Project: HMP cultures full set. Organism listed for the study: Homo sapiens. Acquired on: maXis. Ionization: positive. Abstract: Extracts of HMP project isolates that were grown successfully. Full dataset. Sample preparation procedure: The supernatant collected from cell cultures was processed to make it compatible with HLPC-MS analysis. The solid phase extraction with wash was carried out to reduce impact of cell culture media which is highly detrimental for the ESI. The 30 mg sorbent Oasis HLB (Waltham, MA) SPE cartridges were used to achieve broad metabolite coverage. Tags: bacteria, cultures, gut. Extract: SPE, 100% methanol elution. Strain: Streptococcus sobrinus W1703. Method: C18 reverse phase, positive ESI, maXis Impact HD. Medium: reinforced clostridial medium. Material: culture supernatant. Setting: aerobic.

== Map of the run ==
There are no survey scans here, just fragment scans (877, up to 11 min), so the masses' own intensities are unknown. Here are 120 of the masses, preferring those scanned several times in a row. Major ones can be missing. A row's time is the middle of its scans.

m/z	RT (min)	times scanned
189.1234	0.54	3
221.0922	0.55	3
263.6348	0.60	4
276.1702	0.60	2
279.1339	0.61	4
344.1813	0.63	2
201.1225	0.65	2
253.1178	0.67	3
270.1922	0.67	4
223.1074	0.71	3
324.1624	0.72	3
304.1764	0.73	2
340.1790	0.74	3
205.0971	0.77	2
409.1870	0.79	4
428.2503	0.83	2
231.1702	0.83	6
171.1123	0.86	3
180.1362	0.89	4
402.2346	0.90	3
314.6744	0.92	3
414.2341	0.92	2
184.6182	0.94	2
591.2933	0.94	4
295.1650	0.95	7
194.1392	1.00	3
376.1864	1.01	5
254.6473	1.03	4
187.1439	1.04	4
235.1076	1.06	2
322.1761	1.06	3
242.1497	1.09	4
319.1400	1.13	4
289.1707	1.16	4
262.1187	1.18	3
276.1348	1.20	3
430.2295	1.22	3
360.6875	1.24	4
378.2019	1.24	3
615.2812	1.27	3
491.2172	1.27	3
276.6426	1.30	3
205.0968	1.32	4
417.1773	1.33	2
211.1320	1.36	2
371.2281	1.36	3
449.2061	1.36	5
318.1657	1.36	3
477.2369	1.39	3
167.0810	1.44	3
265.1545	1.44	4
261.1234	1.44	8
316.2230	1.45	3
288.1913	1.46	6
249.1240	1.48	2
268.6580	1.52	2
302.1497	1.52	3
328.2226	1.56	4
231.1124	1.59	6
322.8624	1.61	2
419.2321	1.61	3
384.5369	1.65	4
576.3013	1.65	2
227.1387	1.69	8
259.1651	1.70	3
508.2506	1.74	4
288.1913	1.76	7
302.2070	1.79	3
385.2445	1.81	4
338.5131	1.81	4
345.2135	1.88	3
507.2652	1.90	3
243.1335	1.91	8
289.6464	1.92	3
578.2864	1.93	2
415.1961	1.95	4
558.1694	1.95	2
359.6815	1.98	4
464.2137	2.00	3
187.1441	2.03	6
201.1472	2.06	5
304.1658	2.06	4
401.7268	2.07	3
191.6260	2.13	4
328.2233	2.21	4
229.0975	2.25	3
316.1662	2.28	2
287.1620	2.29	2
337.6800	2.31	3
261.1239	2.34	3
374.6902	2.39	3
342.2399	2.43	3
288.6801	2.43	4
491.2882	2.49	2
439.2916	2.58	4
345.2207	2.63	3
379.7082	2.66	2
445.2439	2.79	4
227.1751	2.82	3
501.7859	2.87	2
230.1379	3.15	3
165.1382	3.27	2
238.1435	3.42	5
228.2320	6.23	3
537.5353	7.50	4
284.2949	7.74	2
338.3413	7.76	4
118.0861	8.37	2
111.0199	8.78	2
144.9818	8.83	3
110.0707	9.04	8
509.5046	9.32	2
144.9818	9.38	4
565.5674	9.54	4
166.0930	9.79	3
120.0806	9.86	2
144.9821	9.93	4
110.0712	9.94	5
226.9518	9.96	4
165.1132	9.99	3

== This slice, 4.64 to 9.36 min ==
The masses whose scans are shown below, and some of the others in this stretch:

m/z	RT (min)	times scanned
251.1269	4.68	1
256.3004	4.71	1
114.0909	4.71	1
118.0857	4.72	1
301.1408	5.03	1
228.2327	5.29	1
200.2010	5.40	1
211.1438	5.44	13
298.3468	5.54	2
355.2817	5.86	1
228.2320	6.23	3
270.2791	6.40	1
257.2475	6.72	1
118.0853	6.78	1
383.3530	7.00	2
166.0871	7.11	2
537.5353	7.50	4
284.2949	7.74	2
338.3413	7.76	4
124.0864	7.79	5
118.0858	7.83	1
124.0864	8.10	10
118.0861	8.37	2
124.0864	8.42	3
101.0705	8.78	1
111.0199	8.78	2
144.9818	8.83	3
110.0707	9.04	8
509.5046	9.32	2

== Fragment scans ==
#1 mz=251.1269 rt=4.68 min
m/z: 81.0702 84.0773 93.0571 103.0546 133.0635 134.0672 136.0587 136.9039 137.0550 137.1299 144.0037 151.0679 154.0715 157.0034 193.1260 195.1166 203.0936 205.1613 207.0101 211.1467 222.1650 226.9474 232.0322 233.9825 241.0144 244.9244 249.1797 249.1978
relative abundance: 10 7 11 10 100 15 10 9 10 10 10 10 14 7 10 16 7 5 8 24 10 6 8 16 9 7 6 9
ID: Tentative composition C14H19O4+.

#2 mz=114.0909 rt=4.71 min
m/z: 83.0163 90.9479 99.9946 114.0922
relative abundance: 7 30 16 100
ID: Tentative composition C6H12NO+.

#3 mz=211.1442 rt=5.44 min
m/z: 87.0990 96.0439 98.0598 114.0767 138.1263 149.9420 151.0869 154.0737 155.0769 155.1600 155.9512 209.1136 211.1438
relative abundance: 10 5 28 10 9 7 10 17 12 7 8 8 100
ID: C11H19N2O2+; most likely C11H18N2O2 as [M+H]+. No structure assigned. (p = 0.92).
Ranked candidates for C11H18N2O2 [M+H]+:
  Cyclo(proline-leucine), CC(C)CC1NC(=O)C2CCCN2C1=O 0.29
  CCC(C)C1NC(=O)CCC2COC1=N2 0.03
  something else 0.68
Peak assignments:
  m/z 211.1438 C11H19N2O2+ (precursor)
  m/z 154.0737 C7H10N2O2+•
  m/z 151.0869 C8H11N2O+ (loss of C3H8O)
  m/z 138.1263 C9H16N+ (loss of C2H3NO2)
  m/z 98.0598 C5H8NO+
  m/z 96.0439 C5H6NO+

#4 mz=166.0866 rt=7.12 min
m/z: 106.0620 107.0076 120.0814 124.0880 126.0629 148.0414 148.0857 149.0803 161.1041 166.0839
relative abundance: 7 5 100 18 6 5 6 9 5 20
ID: C9H12NO2+; most likely C9H11NO2 as [M+H]+. No structure assigned. (p = 0.99).
Ranked candidates for C9H11NO2 [M+H]+:
  Phenylalanine, NC(Cc1ccccc1)C(=O)O 0.34
  something else 0.66

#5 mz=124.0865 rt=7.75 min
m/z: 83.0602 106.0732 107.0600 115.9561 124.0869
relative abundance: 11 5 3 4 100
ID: The ion is C6H10N3+. (p = 1.00).
Peak assignments:
  m/z 124.0869 C6H10N3+ (precursor)
  m/z 107.0600 C6H7N2+ (loss of NH3)
  m/z 83.0602 C4H7N2+ (loss of C2H3N)

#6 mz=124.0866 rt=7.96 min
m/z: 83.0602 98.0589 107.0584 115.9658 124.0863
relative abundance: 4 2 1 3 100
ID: The ion is C6H10N3+.

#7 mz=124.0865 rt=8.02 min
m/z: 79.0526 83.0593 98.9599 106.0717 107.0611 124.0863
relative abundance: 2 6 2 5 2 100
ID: The ion is C6H10N3+.

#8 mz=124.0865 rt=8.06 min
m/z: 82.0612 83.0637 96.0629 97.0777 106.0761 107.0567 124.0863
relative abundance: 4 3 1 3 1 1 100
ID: The ion is C6H10N3+. A better scan would help confirm this.

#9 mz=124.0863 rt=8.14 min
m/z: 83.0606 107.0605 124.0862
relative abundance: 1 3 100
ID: The ion is C6H10N3+. (p = 0.99).
Peak assignments:
  m/z 124.0862 C6H10N3+ (precursor)
  m/z 107.0605 C6H7N2+ (loss of NH3)
  m/z 83.0606 C4H7N2+ (loss of C2H3N)

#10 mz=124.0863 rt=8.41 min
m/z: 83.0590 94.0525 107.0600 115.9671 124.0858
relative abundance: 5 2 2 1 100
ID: The ion is C6H10N3+. (p = 1.00).
Peak assignments:
  m/z 124.0858 C6H10N3+ (precursor)
  m/z 107.0600 C6H7N2+ (loss of NH3)
  m/z 94.0525 C5H6N2+•
  m/z 83.0590 C4H7N2+ (loss of C2H3N)

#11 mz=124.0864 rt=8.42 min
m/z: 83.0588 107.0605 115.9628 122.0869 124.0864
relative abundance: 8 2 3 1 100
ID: The ion is C6H10N3+. (p = 1.00).
Peak assignments:
  m/z 124.0864 C6H10N3+ (precursor)
  m/z 107.0605 C6H7N2+ (loss of NH3)
  m/z 83.0588 C4H7N2+ (loss of C2H3N)

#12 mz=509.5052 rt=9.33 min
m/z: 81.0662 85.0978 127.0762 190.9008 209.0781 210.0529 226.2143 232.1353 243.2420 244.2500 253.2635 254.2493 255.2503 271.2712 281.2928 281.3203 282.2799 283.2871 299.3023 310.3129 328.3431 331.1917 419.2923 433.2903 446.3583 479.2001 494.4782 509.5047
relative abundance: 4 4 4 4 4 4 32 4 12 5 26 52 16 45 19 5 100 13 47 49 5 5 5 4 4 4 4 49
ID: C32H65N2O2+; most likely C32H64N2O2 as [M+H]+. No structure assigned. (p = 0.92).
Ranked candidates for C32H64N2O2 [M+H]+:
  N-[2-(tetradecanoylamino)ethyl]hexadecanamide, CCCCCCCCCCCCCCCC(=O)NCCNC(=O)CCCCCCCCCCCCC 0.50
  something else 0.50
Peak assignments:
  m/z 509.5047 C32H65N2O2+ (precursor)
  m/z 299.3023 C18H39N2O+
  m/z 282.2799 C18H36NO+
  m/z 281.3203 C20H41+
  m/z 281.2928 C18H37N2+
  m/z 271.2712 C16H35N2O+
  m/z 253.2635 C16H33N2+
  m/z 243.2420 C14H31N2O+
  m/z 226.2143 C14H28NO+

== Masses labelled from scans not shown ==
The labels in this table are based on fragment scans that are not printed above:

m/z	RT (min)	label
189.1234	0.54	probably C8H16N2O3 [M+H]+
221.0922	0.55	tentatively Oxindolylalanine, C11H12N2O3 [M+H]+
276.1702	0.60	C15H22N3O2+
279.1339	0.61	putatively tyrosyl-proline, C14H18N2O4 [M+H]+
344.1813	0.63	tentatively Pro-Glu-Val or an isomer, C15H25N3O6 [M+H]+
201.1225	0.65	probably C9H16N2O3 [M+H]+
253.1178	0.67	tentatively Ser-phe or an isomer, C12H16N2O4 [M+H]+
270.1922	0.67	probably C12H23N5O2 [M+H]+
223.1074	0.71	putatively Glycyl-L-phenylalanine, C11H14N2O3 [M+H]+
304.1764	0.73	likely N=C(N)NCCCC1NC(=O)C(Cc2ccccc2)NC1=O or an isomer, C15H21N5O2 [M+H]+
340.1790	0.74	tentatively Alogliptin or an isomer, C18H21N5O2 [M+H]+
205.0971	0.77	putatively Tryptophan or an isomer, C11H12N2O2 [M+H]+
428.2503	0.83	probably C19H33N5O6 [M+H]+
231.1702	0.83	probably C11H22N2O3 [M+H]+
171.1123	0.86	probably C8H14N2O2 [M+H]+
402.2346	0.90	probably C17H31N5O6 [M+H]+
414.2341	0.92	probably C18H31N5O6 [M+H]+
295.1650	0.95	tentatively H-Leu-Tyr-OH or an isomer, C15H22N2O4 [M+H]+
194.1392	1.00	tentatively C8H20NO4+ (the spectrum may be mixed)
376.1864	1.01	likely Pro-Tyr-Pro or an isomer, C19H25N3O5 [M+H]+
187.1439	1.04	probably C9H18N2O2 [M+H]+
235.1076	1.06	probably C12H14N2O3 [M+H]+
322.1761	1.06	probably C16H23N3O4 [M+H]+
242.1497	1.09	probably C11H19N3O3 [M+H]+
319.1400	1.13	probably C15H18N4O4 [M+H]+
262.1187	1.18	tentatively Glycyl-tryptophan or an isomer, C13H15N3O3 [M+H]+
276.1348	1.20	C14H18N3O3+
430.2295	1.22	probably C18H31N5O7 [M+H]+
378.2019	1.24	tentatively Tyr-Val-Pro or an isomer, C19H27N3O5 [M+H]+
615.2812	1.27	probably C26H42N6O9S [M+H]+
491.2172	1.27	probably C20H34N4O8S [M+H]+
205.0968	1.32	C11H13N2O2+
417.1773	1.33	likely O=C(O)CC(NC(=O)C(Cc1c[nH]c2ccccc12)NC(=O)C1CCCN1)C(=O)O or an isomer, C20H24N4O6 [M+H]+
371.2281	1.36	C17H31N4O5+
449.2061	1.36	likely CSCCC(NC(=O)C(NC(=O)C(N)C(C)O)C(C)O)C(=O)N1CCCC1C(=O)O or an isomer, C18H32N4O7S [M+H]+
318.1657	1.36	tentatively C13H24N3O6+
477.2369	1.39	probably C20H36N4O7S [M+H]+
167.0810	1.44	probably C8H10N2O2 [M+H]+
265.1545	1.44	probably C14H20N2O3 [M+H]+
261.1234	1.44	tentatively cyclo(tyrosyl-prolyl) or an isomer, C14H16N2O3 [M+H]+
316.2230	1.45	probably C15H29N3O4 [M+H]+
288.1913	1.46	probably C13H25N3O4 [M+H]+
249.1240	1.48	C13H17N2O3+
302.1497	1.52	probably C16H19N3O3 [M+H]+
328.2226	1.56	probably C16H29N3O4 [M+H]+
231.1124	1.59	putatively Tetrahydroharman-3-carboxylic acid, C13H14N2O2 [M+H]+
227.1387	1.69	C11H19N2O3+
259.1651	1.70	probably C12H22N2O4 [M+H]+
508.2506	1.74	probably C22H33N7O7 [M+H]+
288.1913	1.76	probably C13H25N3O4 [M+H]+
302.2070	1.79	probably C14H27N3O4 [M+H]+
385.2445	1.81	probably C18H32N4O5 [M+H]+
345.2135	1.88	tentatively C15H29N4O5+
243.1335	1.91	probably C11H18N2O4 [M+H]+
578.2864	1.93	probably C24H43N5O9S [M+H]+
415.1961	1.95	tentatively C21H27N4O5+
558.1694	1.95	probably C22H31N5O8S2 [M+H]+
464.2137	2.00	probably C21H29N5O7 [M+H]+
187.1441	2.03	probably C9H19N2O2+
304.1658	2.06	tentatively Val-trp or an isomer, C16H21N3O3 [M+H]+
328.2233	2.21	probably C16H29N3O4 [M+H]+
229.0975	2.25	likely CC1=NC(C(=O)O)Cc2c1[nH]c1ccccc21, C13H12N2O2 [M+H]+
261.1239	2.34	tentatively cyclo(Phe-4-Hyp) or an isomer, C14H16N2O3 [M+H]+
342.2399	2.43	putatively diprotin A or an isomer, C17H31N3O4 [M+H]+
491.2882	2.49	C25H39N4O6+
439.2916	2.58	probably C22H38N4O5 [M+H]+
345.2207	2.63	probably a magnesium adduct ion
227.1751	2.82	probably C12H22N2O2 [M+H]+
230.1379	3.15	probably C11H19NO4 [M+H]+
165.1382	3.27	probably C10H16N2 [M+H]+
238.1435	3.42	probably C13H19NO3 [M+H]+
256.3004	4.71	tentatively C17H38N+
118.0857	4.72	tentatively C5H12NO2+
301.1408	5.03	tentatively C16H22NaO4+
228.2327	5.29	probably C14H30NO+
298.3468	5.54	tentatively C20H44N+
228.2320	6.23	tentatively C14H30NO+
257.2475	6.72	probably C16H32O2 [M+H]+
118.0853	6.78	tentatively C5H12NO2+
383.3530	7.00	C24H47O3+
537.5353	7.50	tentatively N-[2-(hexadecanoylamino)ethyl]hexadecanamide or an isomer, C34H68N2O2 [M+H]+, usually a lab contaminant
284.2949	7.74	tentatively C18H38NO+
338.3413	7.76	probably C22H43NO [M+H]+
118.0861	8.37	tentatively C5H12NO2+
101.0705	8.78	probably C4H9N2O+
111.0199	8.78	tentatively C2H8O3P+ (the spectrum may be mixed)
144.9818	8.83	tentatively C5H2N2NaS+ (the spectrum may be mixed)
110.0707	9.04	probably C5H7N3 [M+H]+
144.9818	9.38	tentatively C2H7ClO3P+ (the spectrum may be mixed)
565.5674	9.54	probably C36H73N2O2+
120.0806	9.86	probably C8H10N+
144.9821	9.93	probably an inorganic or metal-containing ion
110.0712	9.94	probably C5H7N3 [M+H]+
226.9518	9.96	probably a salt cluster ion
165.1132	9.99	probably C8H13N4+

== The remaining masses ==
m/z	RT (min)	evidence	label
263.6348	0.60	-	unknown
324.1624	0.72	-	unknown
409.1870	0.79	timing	probably [2M+H]+ of the molecule that gives 205.0971 (putatively Tryptophan or an isomer)
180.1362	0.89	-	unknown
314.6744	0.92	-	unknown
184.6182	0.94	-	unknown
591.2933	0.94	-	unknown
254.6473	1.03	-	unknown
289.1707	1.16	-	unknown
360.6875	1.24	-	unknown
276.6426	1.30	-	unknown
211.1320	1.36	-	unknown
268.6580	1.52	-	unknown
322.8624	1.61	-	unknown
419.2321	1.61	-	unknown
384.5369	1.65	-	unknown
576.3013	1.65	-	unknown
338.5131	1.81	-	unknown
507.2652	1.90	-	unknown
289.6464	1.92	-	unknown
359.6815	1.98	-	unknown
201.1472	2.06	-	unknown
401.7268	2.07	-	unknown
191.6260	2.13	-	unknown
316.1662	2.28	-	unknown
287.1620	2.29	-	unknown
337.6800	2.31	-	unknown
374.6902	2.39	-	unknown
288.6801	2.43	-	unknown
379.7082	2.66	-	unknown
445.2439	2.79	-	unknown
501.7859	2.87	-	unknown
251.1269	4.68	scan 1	tentatively C14H19O4+
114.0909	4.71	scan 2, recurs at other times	tentatively C6H12NO+ (perhaps background, or a peak's tail)
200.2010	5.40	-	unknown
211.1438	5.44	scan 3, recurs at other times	probably C11H18N2O2 [M+H]+ (perhaps background, or a peak's tail)
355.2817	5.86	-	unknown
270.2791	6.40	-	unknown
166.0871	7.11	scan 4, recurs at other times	probably C9H11NO2 [M+H]+ (perhaps background, or a peak's tail)
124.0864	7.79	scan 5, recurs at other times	C6H10N3+ (perhaps background, or a peak's tail)
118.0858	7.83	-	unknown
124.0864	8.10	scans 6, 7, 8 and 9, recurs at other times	probably C6H10N3+ (perhaps background, or a peak's tail)
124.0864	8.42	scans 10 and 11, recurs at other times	C6H10N3+ (perhaps background, or a peak's tail)
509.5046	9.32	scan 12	probably C32H64N2O2 [M+H]+
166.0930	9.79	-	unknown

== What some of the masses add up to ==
- At 0.77 min, 2 masses probably come from one molecule, putatively Tryptophan or an isomer (C11H12N2O2): 205.0971 [M+H]+ and 409.1870 [2M+H]+.